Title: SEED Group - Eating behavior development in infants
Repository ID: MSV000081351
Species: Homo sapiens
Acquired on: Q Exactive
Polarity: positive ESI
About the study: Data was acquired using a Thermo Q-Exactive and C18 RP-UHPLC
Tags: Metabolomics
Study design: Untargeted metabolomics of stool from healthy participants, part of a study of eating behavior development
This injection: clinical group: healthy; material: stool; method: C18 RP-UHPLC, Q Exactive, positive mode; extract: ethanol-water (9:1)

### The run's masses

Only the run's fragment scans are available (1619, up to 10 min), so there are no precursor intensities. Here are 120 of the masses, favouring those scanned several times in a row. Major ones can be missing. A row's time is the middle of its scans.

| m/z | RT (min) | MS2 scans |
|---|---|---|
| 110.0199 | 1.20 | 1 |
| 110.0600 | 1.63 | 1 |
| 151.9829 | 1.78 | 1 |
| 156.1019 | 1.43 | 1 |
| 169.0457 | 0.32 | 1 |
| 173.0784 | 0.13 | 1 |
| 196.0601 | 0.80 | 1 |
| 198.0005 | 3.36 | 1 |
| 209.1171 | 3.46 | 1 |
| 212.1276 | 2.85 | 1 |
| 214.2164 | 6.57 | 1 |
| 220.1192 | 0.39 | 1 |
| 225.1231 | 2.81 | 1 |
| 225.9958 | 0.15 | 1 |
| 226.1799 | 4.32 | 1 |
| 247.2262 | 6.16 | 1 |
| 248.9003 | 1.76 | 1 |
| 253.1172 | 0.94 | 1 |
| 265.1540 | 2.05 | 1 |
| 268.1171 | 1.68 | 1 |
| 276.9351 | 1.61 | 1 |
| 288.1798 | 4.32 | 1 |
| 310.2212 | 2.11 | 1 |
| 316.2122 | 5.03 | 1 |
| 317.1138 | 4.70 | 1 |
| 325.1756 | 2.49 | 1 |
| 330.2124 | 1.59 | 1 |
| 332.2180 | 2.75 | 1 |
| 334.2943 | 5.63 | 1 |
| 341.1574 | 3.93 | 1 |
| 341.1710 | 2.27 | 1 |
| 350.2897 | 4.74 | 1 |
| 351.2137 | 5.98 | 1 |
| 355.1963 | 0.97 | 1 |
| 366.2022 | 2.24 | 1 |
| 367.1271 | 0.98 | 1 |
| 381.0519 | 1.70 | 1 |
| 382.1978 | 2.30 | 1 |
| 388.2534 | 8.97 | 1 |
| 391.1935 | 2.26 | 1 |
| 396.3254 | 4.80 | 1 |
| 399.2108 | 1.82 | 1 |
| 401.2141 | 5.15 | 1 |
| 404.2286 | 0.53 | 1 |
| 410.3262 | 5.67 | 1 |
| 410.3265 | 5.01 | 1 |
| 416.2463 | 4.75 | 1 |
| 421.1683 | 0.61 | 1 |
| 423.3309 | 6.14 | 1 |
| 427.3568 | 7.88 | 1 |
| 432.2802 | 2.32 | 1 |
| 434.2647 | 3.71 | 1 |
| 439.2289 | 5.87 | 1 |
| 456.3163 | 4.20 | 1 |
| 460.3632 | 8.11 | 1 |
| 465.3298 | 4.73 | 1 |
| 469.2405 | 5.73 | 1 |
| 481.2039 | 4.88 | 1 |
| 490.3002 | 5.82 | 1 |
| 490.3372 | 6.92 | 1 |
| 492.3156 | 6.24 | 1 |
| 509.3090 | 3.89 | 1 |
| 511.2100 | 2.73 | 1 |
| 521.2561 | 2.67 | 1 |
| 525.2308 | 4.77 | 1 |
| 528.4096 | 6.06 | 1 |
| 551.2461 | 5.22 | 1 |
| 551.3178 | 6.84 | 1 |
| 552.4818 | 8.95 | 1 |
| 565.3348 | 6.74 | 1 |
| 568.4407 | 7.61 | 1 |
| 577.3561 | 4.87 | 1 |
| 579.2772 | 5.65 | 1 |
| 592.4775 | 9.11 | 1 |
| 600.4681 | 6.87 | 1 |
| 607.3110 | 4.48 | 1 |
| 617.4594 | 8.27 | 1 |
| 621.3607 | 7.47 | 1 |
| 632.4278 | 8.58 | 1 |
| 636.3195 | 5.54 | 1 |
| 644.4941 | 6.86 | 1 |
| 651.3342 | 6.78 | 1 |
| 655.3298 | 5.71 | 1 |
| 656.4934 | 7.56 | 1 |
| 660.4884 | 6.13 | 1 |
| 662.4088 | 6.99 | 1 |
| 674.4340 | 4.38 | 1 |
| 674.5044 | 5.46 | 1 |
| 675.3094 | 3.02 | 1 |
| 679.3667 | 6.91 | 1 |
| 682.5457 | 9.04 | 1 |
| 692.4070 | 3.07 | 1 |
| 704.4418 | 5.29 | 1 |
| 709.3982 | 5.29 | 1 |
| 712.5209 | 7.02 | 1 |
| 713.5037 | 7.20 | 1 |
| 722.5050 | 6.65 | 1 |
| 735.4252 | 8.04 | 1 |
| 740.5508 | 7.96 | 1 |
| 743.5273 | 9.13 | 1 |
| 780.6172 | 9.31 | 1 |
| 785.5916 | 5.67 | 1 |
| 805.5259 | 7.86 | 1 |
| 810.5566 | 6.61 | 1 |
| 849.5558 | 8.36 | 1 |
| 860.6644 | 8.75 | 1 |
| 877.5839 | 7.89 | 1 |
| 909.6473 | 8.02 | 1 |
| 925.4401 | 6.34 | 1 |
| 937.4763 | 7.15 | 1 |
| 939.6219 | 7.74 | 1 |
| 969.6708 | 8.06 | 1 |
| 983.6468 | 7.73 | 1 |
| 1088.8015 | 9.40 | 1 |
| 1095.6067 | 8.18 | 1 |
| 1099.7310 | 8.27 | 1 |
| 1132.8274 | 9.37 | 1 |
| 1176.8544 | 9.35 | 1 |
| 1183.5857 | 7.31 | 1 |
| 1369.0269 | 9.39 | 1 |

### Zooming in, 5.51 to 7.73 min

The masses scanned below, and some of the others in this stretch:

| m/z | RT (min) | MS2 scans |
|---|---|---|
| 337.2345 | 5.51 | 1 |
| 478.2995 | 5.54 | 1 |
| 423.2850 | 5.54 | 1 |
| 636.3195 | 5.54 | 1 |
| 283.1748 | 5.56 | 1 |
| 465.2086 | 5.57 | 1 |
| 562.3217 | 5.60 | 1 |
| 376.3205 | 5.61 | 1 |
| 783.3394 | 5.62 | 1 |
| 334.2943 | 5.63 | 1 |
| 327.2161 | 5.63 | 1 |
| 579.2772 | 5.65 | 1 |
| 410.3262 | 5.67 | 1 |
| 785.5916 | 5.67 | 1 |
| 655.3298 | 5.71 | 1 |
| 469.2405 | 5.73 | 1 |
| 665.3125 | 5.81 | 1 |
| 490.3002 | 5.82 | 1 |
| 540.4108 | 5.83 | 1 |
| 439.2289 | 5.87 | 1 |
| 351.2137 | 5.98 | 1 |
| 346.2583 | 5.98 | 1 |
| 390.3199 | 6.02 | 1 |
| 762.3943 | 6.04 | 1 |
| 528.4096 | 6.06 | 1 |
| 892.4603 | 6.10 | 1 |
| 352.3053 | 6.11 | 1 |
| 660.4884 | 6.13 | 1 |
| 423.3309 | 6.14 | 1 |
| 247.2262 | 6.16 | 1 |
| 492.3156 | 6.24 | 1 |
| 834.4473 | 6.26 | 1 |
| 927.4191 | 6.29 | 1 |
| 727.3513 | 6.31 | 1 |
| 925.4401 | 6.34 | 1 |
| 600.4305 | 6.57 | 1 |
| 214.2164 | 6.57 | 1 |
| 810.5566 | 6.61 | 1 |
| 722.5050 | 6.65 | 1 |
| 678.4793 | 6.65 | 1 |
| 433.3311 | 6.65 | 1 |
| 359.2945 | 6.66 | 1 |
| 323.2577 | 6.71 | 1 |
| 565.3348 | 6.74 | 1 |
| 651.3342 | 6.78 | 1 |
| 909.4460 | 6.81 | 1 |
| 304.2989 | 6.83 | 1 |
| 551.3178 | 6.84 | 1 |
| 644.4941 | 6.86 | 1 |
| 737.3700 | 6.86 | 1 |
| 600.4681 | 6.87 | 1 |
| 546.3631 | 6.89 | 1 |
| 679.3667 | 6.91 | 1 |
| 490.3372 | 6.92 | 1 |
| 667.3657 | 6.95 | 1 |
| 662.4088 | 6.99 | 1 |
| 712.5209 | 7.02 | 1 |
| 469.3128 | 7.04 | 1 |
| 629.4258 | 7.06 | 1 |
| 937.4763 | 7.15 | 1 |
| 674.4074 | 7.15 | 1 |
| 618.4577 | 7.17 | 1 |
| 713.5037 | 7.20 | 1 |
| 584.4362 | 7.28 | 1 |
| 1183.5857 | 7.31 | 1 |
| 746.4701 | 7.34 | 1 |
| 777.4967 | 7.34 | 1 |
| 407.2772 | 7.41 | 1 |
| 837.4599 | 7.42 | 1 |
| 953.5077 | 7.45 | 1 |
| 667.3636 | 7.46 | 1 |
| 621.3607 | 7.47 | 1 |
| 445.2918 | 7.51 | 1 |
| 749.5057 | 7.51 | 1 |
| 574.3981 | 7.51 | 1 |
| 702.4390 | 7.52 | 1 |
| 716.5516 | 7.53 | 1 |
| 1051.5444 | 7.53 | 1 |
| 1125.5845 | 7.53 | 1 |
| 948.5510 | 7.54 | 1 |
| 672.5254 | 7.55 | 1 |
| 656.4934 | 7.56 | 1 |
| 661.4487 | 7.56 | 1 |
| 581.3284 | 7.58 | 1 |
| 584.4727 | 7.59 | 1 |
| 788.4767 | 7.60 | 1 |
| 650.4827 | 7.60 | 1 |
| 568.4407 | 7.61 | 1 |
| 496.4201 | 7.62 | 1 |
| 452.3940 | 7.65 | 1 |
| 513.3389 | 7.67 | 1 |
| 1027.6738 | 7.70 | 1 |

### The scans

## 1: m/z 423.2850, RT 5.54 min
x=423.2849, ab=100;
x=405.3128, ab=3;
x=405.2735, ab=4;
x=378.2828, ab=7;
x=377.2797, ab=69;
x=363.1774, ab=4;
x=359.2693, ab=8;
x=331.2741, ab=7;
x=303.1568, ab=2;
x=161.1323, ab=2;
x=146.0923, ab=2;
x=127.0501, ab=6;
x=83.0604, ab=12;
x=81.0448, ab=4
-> Ion C23H39N2O5+, likely [M+H]+ of C23H38N2O5; structure open.
Peak assignments: 423.2849 precursor; 405.2735 C23H37N2O4+ (H2O lost); 377.2797 C22H37N2O3+ (CH2O2 lost); 359.2693 C22H35N2O2+ (CH2O2 + H2O lost); 331.2741 C21H35N2O+ (C2H4O4 lost); 127.0501 C5H7N2O2+; 83.0604 C4H7N2+; 81.0448 C4H5N2+

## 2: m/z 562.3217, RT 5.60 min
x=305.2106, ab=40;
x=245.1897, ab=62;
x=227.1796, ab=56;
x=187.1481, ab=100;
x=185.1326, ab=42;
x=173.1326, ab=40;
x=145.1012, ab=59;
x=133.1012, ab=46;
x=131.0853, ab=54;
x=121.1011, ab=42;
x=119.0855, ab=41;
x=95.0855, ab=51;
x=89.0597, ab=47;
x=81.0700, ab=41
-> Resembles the [M+NH4]+ spectrum of a known compound (C=C1C(OC2OC(CO)C(O)C(O)C2O)CC2C(C)(C)C(O)CCC2(C)C1CCC(C)=CCOC(=O)CC(=O)O, m/z 588.3378); the precursor differs by -C2H2. Likely C27H44O11, observed as [M+NH4]+. The formula is firmer than the structure.
Peak assignments: 227.1796 C17H23+; 187.1481 C14H19+; 185.1326 C14H17+; 173.1326 C13H17+; 145.1012 C11H13+; 131.0853 C10H11+; 121.1011 C9H13+; 119.0855 C9H11+; 95.0855 C7H11+; 81.0700 C6H9+

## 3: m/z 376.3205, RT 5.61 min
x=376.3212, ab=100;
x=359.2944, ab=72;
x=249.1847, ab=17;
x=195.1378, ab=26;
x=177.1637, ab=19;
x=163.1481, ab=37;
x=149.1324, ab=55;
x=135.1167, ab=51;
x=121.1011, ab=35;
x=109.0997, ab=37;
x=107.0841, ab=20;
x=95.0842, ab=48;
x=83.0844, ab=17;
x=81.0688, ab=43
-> The ion is C24H42NO2+. Class: Steroids and steroid derivatives.
Peak assignments: 376.3212 precursor; 359.2944 C24H39O2+ (NH3 lost); 249.1847 C16H25O2+; 195.1378 C12H19O2+; 177.1637 C13H21+; 163.1481 C12H19+; 149.1324 C11H17+; 135.1167 C10H15+; 121.1011 C9H13+

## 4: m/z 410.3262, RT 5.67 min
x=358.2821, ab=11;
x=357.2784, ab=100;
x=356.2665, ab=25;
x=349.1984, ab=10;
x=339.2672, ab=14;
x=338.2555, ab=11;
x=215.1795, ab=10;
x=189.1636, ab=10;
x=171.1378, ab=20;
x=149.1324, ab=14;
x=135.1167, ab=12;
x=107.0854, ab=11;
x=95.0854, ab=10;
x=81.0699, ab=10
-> Level 3: C24H40O4 | [M+NH4]+ | Deoxycholic acid or isomer | C1CC2(C)C(CCC3C2CC(O)C2(C)C(C(C)CCC(=O)O)CCC32)CC1O The isomer ChenoDeoxyCholic acid (CC(CCC(=O)O)C1CCC2C3C(O)CC4CC(O)CCC4(C)C3CCC12C) fits about as well. Belongs to Steroids and steroid derivatives.
Peak assignments: 357.2784 C24H37O2+ (2 H2O + NH3 lost); 339.2672 C24H35O+; 215.1795 C16H23+; 189.1636 C14H21+; 149.1324 C11H17+; 135.1167 C10H15+; 107.0854 C8H11+; 95.0854 C7H11+; 81.0699 C6H9+

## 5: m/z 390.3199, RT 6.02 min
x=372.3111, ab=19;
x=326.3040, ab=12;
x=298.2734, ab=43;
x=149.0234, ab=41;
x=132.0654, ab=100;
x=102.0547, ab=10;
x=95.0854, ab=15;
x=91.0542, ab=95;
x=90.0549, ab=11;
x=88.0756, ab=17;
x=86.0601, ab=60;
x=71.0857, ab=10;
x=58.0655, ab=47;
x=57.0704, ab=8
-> Ion C21H44NO5+, likely [M+H]+ of C21H43NO5; structure open.
Peak assignments: 372.3111 C21H42NO4+ (H2O lost); 326.3040 C20H40NO2+ (CH2O2 + H2O lost); 298.2734 C18H36NO2+ (C3H8O3 lost); 132.0654 C5H10NO3+; 102.0547 C4H8NO2+; 95.0854 C7H11+; 91.0542 C7H7+; 90.0549 C3H8NO2+; 88.0756 C4H10NO+; 86.0601 C4H8NO+; 71.0857 C5H11+; 58.0655 C3H8N+; 57.0704 C4H9+

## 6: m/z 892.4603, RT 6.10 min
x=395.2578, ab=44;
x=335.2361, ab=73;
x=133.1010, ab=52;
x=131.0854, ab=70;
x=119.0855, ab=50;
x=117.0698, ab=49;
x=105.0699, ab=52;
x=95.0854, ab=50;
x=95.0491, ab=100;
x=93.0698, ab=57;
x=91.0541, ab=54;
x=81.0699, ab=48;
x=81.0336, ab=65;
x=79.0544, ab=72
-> Fragments with one fitting formula: 131.0854 C10H11+, 119.0855 C9H11+, 117.0698 C9H9+, 105.0699 C8H9+, 95.0854 C7H11+, 93.0698 C7H9+, 91.0541 C7H7+, 81.0699 C6H9+, 81.0336 C5H5O+, 79.0544 C6H7+. No formula scored well. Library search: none.

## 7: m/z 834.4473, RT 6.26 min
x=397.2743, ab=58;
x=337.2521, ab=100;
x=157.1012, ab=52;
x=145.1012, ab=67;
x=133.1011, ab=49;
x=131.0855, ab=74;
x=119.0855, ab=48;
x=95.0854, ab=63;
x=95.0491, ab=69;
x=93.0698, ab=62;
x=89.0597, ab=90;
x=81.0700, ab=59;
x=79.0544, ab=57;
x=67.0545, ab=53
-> Best ion formula, uncertain: C40H68NO17+.
Peak assignments: 397.2743 C26H37O3+; 337.2521 C24H33O+; 157.1012 C12H13+; 145.1012 C11H13+; 131.0855 C10H11+; 119.0855 C9H11+; 95.0854 C7H11+; 95.0491 C6H7O+; 93.0698 C7H9+; 89.0597 C4H9O2+; 81.0700 C6H9+; 79.0544 C6H7+; 67.0545 C5H7+

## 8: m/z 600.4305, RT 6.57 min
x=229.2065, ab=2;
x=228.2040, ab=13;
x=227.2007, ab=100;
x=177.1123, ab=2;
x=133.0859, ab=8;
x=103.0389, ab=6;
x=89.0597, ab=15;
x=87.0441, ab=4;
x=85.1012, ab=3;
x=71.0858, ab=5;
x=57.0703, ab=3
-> Ion C29H62NO11+, likely [M+NH4]+ of C29H58O11; structure open.
Peak assignments: 227.2007 C14H27O2+; 103.0389 C4H7O3+; 89.0597 C4H9O2+; 71.0858 C5H11+
Chance of each structure for C29H58O11 [M+NH4]+: CCCCCCCCCCCC(=O)OCCOCCOCCOCCOCC(O)COCCOCCOCCO (in silico), p=0.05; CCCCCCCCCCCC(=O)OCCOCC(O)COCCOCCOCCOCCOCCOCCO (in silico), p=0.04; CCCCCCCCCCCC(=O)OCCOCCOCCOCCOCCOCCOCCOCC(O)CO (in silico), p=0.03; CCCCCCCCCCCC(=O)OCCOCCOCCOCC(O)COCCOCCOCCOCCO (in silico), p=0.03; not listed, p=0.85

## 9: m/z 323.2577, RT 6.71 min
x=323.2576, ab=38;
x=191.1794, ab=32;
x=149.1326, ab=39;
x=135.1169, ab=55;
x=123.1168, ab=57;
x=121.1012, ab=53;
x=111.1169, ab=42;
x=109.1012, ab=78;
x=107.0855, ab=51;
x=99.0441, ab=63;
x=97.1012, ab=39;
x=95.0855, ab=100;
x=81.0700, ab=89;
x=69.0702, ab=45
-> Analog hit: FA 20:4 | [M+H]+ | delta +18.0106 | +H2O. That gives C20H35O3+. The link is tentative.
Peak assignments: 323.2576 precursor; 191.1794 C14H23+; 149.1326 C11H17+; 135.1169 C10H15+; 123.1168 C9H15+; 121.1012 C9H13+; 111.1169 C8H15+; 109.1012 C8H13+; 107.0855 C8H11+; 99.0441 C5H7O2+; 97.1012 C7H13+; 95.0855 C7H11+; 81.0700 C6H9+

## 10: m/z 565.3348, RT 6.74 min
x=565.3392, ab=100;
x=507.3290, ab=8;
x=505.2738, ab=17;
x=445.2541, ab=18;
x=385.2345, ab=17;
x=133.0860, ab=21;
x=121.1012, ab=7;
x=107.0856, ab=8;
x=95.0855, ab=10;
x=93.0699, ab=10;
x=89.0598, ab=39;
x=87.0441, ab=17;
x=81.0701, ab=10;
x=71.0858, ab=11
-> Fragments with one fitting formula: 121.1012 C9H13+, 107.0856 C8H11+, 95.0855 C7H11+, 93.0699 C7H9+, 89.0598 C4H9O2+, 87.0441 C4H7O2+, 81.0701 C6H9+, 71.0858 C5H11+. No formula scored well. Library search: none.

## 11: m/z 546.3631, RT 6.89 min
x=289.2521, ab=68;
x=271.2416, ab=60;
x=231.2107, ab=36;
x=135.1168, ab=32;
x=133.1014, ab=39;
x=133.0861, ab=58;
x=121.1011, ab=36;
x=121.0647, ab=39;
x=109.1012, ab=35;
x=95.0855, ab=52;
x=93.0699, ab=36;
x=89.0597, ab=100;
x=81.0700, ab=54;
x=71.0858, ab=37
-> Ion C28H52NO9+, likely [M+NH4]+ of C28H48O9; structure open.
Peak assignments: 289.2521 C20H33O+; 271.2416 C20H31+; 231.2107 C17H27+; 135.1168 C10H15+; 121.1011 C9H13+; 121.0647 C8H9O+; 109.1012 C8H13+; 95.0855 C7H11+; 93.0699 C7H9+; 89.0597 C4H9O2+; 81.0700 C6H9+; 71.0858 C5H11+

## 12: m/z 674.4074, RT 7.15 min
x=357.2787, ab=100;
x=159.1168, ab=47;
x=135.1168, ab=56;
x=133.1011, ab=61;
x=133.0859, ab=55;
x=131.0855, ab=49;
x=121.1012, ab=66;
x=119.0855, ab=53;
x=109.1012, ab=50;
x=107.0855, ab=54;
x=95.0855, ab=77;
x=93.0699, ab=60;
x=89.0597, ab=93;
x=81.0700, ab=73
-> Formula only (level 4): C34H56O12, [M+NH4]+.
Peak assignments: 357.2787 C24H37O2+; 159.1168 C12H15+; 135.1168 C10H15+; 131.0855 C10H11+; 121.1012 C9H13+; 119.0855 C9H11+; 109.1012 C8H13+; 107.0855 C8H11+; 95.0855 C7H11+; 93.0699 C7H9+; 89.0597 C4H9O2+; 81.0700 C6H9+

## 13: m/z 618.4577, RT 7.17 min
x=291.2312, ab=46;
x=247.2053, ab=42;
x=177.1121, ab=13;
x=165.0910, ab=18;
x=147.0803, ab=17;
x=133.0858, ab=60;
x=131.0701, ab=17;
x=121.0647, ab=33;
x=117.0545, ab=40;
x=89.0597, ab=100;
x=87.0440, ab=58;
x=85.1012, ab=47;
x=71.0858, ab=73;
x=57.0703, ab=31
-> Ion C33H64NO9+, likely [M+NH4]+ of C33H60O9; structure open.
Peak assignments: 291.2312 C19H31O2+; 247.2053 C17H27O+; 165.0910 C10H13O2+; 147.0803 C10H11O+; 131.0701 C6H11O3+; 121.0647 C8H9O+; 117.0545 C5H9O3+; 87.0440 C4H7O2+; 85.1012 C6H13+; 71.0858 C5H11+; 57.0703 C4H9+

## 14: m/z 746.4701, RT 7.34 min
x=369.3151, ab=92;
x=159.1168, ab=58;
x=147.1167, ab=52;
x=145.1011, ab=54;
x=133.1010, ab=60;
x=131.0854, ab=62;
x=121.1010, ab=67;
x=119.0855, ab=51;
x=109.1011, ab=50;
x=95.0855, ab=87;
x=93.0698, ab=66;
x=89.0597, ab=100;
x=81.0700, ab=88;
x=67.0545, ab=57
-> Fragments with one fitting formula: 159.1168 C12H15+, 147.1167 C11H15+, 145.1011 C11H13+, 131.0854 C10H11+, 121.1010 C9H13+, 119.0855 C9H11+, 109.1011 C8H13+, 95.0855 C7H11+, 93.0698 C7H9+, 89.0597 C4H9O2+, 81.0700 C6H9+, 67.0545 C5H7+. Candidate ion formulas, none certain: C38H68NO13+, score 0.15. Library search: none.

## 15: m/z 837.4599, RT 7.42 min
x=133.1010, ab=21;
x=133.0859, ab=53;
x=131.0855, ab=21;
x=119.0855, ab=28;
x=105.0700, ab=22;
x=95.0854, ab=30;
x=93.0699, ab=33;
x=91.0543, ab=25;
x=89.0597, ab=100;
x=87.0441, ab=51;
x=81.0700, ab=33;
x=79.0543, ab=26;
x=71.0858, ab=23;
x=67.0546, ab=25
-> Fragments with one fitting formula: 131.0855 C10H11+, 119.0855 C9H11+, 105.0700 C8H9+, 95.0854 C7H11+, 93.0699 C7H9+, 91.0543 C7H7+, 89.0597 C4H9O2+, 87.0441 C4H7O2+, 81.0700 C6H9+, 79.0543 C6H7+, 71.0858 C5H11+, 67.0546 C5H7+. No formula scored well. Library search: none. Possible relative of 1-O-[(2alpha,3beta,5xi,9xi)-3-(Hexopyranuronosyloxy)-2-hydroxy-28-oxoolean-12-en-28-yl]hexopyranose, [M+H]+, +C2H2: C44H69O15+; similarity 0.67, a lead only.

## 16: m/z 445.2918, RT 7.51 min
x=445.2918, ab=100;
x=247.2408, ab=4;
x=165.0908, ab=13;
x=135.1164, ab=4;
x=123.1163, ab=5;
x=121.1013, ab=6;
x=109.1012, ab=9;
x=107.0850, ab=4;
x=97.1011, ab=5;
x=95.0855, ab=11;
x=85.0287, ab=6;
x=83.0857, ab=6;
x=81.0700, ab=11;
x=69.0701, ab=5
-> Fragments with one fitting formula: 135.1164 C10H15+, 123.1163 C9H15+, 121.1013 C9H13+, 109.1012 C8H13+, 107.0850 C8H11+, 97.1011 C7H13+, 95.0855 C7H11+, 85.0287 C4H5O2+, 83.0857 C6H11+, 81.0700 C6H9+, 69.0701 C5H9+. Candidate ion formulas, none certain: C25H42NaO5+, score 0.29; C27H41O5+, score 0.29. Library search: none.

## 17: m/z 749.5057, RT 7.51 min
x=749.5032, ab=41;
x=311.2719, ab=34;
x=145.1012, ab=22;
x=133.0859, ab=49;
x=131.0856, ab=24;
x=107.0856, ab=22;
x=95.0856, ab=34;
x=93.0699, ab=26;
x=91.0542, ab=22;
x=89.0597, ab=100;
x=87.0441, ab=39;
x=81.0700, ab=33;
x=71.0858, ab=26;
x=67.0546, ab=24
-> Fragments with one fitting formula: 145.1012 C11H13+, 131.0856 C10H11+, 107.0856 C8H11+, 95.0856 C7H11+, 93.0699 C7H9+, 91.0542 C7H7+, 89.0597 C4H9O2+, 87.0441 C4H7O2+, 81.0700 C6H9+, 71.0858 C5H11+, 67.0546 C5H7+. Candidate ion formulas, none certain: C39H73O13+, score 0.25; C38H74N2O10P+, score 0.08. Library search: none.

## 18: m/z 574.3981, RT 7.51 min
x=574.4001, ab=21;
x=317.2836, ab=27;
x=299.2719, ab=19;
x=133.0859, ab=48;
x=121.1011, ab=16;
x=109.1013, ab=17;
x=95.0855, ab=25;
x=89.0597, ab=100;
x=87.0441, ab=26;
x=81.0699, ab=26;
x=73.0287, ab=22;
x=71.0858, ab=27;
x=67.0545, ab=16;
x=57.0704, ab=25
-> Fragments with one fitting formula: 121.1011 C9H13+, 109.1013 C8H13+, 95.0855 C7H11+, 89.0597 C4H9O2+, 87.0441 C4H7O2+, 81.0699 C6H9+, 73.0287 C3H5O2+, 71.0858 C5H11+, 67.0545 C5H7+, 57.0704 C4H9+. No formula scored well. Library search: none.

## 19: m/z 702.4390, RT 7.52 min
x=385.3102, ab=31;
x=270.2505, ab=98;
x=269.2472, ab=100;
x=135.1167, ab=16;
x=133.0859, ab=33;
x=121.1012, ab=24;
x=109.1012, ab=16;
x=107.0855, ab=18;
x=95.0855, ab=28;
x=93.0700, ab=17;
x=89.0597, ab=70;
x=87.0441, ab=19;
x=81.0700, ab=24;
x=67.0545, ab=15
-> Fragments with one fitting formula: 135.1167 C10H15+, 121.1012 C9H13+, 109.1012 C8H13+, 107.0855 C8H11+, 95.0855 C7H11+, 93.0700 C7H9+, 89.0597 C4H9O2+, 87.0441 C4H7O2+, 81.0700 C6H9+, 67.0545 C5H7+. No formula scored well. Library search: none.

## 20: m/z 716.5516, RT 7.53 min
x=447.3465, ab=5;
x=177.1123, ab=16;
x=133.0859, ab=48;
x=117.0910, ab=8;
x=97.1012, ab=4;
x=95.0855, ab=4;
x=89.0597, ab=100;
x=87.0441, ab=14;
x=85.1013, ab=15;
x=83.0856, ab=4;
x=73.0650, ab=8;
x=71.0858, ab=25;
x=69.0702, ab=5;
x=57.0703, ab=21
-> Tentatively CCCCCCCCCCCCCCOCCOCCOCCOCCOCCOCCOCCOCCOCCOCCOCCO or a related isomer (C36H74O12, [M+NH4]+). Class: Organooxygen compounds.
Peak assignments: 177.1123 C8H17O4+; 117.0910 C6H13O2+; 97.1012 C7H13+; 95.0855 C7H11+; 89.0597 C4H9O2+; 87.0441 C4H7O2+; 85.1013 C6H13+; 83.0856 C6H11+; 73.0650 C4H9O+; 71.0858 C5H11+; 69.0702 C5H9+; 57.0703 C4H9+

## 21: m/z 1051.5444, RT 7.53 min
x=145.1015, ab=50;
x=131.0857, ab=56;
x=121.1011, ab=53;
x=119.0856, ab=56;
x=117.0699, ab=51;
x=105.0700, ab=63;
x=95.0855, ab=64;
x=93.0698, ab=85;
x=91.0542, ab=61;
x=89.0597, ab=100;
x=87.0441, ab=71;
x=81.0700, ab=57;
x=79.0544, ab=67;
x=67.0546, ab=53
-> Fragments with one fitting formula: 145.1015 C11H13+, 131.0857 C10H11+, 121.1011 C9H13+, 119.0856 C9H11+, 117.0699 C9H9+, 105.0700 C8H9+, 95.0855 C7H11+, 93.0698 C7H9+, 91.0542 C7H7+, 89.0597 C4H9O2+, 87.0441 C4H7O2+, 81.0700 C6H9+, 79.0544 C6H7+, 67.0546 C5H7+. No formula scored well. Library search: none.

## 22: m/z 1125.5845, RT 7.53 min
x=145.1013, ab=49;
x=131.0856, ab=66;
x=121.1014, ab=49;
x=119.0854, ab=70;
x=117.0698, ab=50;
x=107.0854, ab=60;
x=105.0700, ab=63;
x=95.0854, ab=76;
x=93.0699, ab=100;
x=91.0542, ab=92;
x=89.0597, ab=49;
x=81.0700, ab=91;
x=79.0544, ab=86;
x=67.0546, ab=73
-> Fragments with one fitting formula: 145.1013 C11H13+, 131.0856 C10H11+, 121.1014 C9H13+, 119.0854 C9H11+, 117.0698 C9H9+, 107.0854 C8H11+, 105.0700 C8H9+, 95.0854 C7H11+, 93.0699 C7H9+, 91.0542 C7H7+, 89.0597 C4H9O2+, 81.0700 C6H9+, 79.0544 C6H7+, 67.0546 C5H7+. No formula scored well. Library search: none.

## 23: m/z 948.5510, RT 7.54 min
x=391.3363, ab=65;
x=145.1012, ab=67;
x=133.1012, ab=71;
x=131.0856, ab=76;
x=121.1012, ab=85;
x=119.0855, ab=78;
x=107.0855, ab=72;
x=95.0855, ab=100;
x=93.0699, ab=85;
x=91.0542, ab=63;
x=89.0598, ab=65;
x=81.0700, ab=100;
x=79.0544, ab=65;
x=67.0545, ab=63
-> Ion C47H82NO18+, likely [M+NH4]+ of C47H78O18; structure open.
Peak assignments: 391.3363 C29H43+; 145.1012 C11H13+; 131.0856 C10H11+; 121.1012 C9H13+; 119.0855 C9H11+; 107.0855 C8H11+; 95.0855 C7H11+; 93.0699 C7H9+; 91.0542 C7H7+; 89.0598 C4H9O2+; 81.0700 C6H9+; 79.0544 C6H7+; 67.0545 C5H7+

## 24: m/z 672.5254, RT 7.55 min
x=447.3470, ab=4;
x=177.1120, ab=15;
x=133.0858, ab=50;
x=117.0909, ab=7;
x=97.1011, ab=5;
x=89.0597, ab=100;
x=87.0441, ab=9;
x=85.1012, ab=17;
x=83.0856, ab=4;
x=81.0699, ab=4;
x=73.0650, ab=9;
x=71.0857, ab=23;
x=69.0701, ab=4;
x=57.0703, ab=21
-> Tentatively CCCCCCCCCCCCCCOCCOCCOCCOCCOCCOCCOCCOCCOCCOCCO or a related isomer (C34H70O11, [M+NH4]+). Class: Organooxygen compounds.
Peak assignments: 177.1120 C8H17O4+; 117.0909 C6H13O2+; 97.1011 C7H13+; 89.0597 C4H9O2+; 87.0441 C4H7O2+; 85.1012 C6H13+; 83.0856 C6H11+; 73.0650 C4H9O+; 71.0857 C5H11+; 69.0701 C5H9+; 57.0703 C4H9+

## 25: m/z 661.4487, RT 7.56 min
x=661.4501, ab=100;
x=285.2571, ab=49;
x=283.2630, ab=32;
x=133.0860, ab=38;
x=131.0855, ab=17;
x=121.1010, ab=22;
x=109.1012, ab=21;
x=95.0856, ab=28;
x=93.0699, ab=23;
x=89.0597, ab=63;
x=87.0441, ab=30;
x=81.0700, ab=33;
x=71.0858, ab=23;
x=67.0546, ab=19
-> Ion C33H66NaO11+, likely [M+Na]+ of C33H66O11; structure open. This ion alone may not settle the call.
Peak assignments: 661.4501 precursor; 285.2571 C21H33+; 283.2630 C18H35O2+; 131.0855 C10H11+; 121.1010 C9H13+; 109.1012 C8H13+; 95.0856 C7H11+; 93.0699 C7H9+; 89.0597 C4H9O2+; 87.0441 C4H7O2+; 81.0700 C6H9+; 71.0858 C5H11+; 67.0546 C5H7+

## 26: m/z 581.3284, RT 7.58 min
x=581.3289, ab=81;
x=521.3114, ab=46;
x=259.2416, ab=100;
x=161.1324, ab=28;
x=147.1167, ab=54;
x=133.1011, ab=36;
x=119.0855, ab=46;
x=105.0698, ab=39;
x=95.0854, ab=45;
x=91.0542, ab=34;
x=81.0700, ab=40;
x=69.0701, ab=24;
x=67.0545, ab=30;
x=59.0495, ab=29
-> Best ion formula, uncertain: C29H50NaO10+. This ion alone may not settle the call.
Peak assignments: 581.3289 precursor; 521.3114 C29H45O8+; 259.2416 C19H31+; 161.1324 C12H17+; 147.1167 C11H15+; 119.0855 C9H11+; 105.0698 C8H9+; 95.0854 C7H11+; 91.0542 C7H7+; 81.0700 C6H9+; 69.0701 C5H9+; 67.0545 C5H7+; 59.0495 C3H7O+

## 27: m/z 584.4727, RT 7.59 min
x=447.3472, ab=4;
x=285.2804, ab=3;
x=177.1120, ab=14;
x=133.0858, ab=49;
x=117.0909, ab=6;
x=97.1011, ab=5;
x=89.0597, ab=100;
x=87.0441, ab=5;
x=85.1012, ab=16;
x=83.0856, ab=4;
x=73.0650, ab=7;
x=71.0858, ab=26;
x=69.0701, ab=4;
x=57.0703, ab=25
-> Tentatively CCCCCCCCCCCCCCOCCOCCOCCOCCOCCOCCOCCOCCO or a related isomer (C30H62O9, [M+NH4]+). Class: Organooxygen compounds.
Peak assignments: 177.1120 C8H17O4+; 117.0909 C6H13O2+; 97.1011 C7H13+; 89.0597 C4H9O2+; 87.0441 C4H7O2+; 85.1012 C6H13+; 83.0856 C6H11+; 73.0650 C4H9O+; 71.0858 C5H11+; 57.0703 C4H9+

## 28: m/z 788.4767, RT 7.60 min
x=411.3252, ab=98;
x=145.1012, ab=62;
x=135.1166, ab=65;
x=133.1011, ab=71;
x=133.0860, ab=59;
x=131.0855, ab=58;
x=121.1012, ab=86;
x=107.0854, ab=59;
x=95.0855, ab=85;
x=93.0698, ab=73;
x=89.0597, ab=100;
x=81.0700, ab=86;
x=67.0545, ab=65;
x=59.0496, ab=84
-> Fragments with one fitting formula: 145.1012 C11H13+, 135.1166 C10H15+, 131.0855 C10H11+, 121.1012 C9H13+, 107.0854 C8H11+, 95.0855 C7H11+, 93.0698 C7H9+, 89.0597 C4H9O2+, 81.0700 C6H9+, 67.0545 C5H7+, 59.0496 C3H7O+. No formula scored well. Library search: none.

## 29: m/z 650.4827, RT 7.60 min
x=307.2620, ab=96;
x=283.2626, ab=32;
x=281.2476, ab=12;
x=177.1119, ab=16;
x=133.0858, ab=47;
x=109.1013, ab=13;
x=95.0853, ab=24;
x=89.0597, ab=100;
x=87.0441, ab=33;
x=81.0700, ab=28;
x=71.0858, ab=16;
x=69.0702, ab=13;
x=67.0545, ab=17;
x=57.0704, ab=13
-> Best ion formula, uncertain: C32H69NNaO10+. This ion alone may not settle the call.
Peak assignments: 283.2626 C18H35O2+; 281.2476 C18H33O2+; 177.1119 C8H17O4+; 109.1013 C8H13+; 95.0853 C7H11+; 89.0597 C4H9O2+; 87.0441 C4H7O2+; 81.0700 C6H9+; 71.0858 C5H11+; 69.0702 C5H9+; 67.0545 C5H7+; 57.0704 C4H9+

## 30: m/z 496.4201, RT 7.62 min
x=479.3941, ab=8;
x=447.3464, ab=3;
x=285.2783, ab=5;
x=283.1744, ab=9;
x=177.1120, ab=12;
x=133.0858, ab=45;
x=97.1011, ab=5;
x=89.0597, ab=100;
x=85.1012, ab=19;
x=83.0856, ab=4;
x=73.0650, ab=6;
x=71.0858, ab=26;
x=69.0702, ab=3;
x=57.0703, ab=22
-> Tentatively 3,6,9,12,15,18-Hexaoxadotriacontan-1-ol, CCCCCCCCCCCCCCOCCOCCOCCOCCOCCOCCO or a related isomer (C26H54O7, [M+NH4]+). Class: Organooxygen compounds.
Peak assignments: 479.3941 C26H55O7+ (NH3 lost); 283.1744 C12H27O7+; 97.1011 C7H13+; 85.1012 C6H13+; 73.0650 C4H9O+; 71.0858 C5H11+; 57.0703 C4H9+

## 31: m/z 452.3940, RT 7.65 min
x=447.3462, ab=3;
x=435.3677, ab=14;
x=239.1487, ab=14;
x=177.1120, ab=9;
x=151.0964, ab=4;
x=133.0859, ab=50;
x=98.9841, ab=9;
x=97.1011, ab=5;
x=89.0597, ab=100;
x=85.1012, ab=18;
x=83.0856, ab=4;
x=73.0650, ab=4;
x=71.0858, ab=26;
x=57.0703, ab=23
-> Tentatively CCCCCCCCCCCCCCOCCOCCOCCOCCOCCO or a related isomer (C24H50O6, [M+NH4]+). Class: Organooxygen compounds.
Peak assignments: 435.3677 C24H51O6+ (NH3 lost); 239.1487 C10H23O6+; 97.1011 C7H13+; 85.1012 C6H13+; 73.0650 C4H9O+; 71.0858 C5H11+; 57.0703 C4H9+

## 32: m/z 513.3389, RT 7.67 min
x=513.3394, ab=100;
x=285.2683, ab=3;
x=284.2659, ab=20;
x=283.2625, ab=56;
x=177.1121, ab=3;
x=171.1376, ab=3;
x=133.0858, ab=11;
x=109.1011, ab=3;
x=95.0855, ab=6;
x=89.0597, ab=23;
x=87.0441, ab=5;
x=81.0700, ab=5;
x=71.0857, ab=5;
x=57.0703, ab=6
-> Best ion formula, uncertain: C26H50NaO8+. This ion alone may not settle the call.
Peak assignments: 513.3394 precursor; 283.2625 C18H35O2+; 177.1121 C8H17O4+; 171.1376 C10H19O2+; 109.1011 C8H13+; 95.0855 C7H11+; 89.0597 C4H9O2+; 87.0441 C4H7O2+; 81.0700 C6H9+; 71.0857 C5H11+; 57.0703 C4H9+

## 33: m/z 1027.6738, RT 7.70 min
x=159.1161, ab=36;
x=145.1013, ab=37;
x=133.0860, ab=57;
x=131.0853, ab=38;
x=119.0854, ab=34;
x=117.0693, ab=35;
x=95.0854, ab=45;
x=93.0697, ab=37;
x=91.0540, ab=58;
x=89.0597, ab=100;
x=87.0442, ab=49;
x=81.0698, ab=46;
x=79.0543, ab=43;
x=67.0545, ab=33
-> Ion C50H100NaO19+, likely [M+Na]+ of C50H100O19; structure open. This ion alone may not settle the call.
Peak assignments: 159.1161 C12H15+; 145.1013 C11H13+; 131.0853 C10H11+; 119.0854 C9H11+; 117.0693 C9H9+; 95.0854 C7H11+; 93.0697 C7H9+; 91.0540 C7H7+; 89.0597 C4H9O2+; 87.0442 C4H7O2+; 81.0698 C6H9+; 79.0543 C6H7+; 67.0545 C5H7+

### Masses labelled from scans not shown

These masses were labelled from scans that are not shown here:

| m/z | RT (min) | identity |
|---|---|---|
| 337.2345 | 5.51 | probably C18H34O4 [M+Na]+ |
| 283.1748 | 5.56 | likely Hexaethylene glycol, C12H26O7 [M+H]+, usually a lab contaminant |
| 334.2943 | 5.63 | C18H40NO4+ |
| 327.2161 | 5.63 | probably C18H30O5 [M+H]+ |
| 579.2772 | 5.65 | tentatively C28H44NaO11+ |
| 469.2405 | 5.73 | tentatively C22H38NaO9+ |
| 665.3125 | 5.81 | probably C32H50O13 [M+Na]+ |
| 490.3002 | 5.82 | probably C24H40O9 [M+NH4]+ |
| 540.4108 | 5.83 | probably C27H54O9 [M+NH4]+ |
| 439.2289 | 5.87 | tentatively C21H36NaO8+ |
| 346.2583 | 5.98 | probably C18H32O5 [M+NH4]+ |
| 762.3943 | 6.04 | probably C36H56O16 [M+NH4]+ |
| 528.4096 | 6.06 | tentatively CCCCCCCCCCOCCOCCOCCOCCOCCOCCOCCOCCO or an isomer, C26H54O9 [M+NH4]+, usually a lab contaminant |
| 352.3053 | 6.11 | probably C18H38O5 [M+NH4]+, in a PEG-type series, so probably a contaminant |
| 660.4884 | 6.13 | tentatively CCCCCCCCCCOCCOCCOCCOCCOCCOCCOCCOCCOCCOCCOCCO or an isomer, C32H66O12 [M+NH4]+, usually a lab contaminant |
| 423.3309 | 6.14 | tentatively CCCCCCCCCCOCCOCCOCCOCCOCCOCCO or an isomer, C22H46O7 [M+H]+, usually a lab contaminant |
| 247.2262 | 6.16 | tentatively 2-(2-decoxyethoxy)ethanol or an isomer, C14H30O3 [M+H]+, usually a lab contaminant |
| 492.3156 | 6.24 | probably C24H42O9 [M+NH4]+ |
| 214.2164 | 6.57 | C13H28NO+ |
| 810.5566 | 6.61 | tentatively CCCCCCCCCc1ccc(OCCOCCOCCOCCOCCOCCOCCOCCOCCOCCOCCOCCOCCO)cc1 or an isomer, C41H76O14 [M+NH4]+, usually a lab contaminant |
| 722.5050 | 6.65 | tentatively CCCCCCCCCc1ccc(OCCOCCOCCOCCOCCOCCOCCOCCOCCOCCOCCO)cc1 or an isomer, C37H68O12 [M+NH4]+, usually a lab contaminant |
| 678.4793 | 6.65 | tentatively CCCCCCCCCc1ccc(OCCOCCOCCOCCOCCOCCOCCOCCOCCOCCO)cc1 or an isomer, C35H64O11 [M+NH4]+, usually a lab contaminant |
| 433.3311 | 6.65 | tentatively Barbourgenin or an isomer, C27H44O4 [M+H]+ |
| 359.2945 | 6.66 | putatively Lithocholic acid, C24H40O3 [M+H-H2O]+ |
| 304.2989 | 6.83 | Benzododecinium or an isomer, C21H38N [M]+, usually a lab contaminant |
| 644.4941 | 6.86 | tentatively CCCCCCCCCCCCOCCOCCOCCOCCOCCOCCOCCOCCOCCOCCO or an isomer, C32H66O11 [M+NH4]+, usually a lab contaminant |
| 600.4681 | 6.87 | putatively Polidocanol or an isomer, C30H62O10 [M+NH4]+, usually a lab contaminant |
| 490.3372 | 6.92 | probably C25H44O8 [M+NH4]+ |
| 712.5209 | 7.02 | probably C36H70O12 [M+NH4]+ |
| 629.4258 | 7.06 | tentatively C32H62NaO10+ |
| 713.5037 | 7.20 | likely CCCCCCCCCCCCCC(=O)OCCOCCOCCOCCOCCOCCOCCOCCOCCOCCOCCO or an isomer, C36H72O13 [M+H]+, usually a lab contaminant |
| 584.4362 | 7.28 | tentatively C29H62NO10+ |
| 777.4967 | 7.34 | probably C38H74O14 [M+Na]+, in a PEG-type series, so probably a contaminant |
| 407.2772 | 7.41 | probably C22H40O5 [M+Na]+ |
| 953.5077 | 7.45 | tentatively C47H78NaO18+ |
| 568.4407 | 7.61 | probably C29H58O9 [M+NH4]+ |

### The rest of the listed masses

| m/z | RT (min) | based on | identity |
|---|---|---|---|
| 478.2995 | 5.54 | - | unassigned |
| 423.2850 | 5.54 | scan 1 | probably C23H38N2O5 [M+H]+ |
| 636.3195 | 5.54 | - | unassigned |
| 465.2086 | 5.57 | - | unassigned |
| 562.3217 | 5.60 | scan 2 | probably C27H44O11 [M+NH4]+ |
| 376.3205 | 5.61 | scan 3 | C24H42NO2+ |
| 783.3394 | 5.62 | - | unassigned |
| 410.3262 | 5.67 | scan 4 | tentatively Deoxycholic acid or an isomer, C24H40O4 [M+NH4]+ |
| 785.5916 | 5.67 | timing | probably [2M+H]+ of the molecule that gives 410.3262 (tentatively Deoxycholic acid or an isomer) |
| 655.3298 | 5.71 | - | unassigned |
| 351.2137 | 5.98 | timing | probably [M+Na]+ of the molecule that gives 346.2583 (C18H32O5) |
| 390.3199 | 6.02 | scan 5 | probably C21H43NO5 [M+H]+ |
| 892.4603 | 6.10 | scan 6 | unassigned |
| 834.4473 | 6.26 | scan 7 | tentatively C40H68NO17+ |
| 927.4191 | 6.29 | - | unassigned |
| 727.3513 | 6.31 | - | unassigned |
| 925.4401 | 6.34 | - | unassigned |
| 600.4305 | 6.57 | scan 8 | probably C29H58O11 [M+NH4]+ |
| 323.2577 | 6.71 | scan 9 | C20H35O3+ |
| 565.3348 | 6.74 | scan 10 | unassigned |
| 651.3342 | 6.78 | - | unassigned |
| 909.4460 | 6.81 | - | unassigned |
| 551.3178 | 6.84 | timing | probably [M+Na]+ of the molecule that gives 546.3631 (C28H48O9) |
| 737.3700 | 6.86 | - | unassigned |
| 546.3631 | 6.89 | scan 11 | probably C28H48O9 [M+NH4]+ |
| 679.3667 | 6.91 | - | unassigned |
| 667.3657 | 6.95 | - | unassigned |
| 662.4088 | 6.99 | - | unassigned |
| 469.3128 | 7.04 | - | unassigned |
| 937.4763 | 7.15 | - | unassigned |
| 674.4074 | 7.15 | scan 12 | probably C34H56O12 [M+NH4]+ |
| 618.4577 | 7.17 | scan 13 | probably C33H60O9 [M+NH4]+ |
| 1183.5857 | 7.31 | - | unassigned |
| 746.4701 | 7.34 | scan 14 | unassigned |
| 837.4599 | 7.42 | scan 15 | unassigned |
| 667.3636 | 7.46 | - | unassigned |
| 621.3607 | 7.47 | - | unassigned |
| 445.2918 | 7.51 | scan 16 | unassigned |
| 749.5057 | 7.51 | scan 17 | unassigned |
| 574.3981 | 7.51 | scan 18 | unassigned |
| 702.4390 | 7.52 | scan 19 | unassigned |
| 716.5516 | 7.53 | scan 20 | tentatively CCCCCCCCCCCCCCOCCOCCOCCOCCOCCOCCOCCOCCOCCOCCOCCO or an isomer, C36H74O12 [M+NH4]+, usually a lab contaminant |
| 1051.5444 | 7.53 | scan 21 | unassigned |
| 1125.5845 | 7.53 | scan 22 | unassigned |
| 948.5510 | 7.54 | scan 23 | probably C47H78O18 [M+NH4]+ |
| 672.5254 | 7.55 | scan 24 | tentatively CCCCCCCCCCCCCCOCCOCCOCCOCCOCCOCCOCCOCCOCCOCCO or an isomer, C34H70O11 [M+NH4]+, usually a lab contaminant |
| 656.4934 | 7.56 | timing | probably [M+NH4]+ of the molecule that gives 661.4487 (C33H66O11) |
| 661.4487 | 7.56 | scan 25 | probably C33H66O11 [M+Na]+ |
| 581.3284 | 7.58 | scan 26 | tentatively C29H50NaO10+ |
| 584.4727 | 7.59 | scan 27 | tentatively CCCCCCCCCCCCCCOCCOCCOCCOCCOCCOCCOCCOCCO or an isomer, C30H62O9 [M+NH4]+, usually a lab contaminant |
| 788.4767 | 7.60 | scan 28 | unassigned |
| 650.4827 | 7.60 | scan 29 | tentatively C32H69NNaO10+ |
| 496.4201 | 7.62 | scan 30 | tentatively 3,6,9,12,15,18-Hexaoxadotriacontan-1-ol or an isomer, C26H54O7 [M+NH4]+, usually a lab contaminant |
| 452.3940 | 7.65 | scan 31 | tentatively CCCCCCCCCCCCCCOCCOCCOCCOCCOCCO or an isomer, C24H50O6 [M+NH4]+, usually a lab contaminant |
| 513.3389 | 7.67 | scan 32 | tentatively C26H50NaO8+ |
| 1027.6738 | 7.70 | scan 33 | probably C50H100O19 [M+Na]+ |

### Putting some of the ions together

- At 5.67 min, 2 masses probably come from one molecule, tentatively Deoxycholic acid or an isomer (C24H40O4): 410.3262 [M+NH4]+ and 785.5916 [2M+H]+.
- At 5.98 min, 2 masses probably come from one molecule, C18H32O5: 346.2583 [M+NH4]+ and 351.2137 [M+Na]+.
- At 6.89 min, 2 masses probably come from one molecule, C28H48O9: 546.3631 [M+NH4]+ and 551.3178 [M+Na]+.
- At 7.56 min, 2 masses probably come from one molecule, C33H66O11: 661.4487 [M+Na]+ and 656.4934 [M+NH4]+.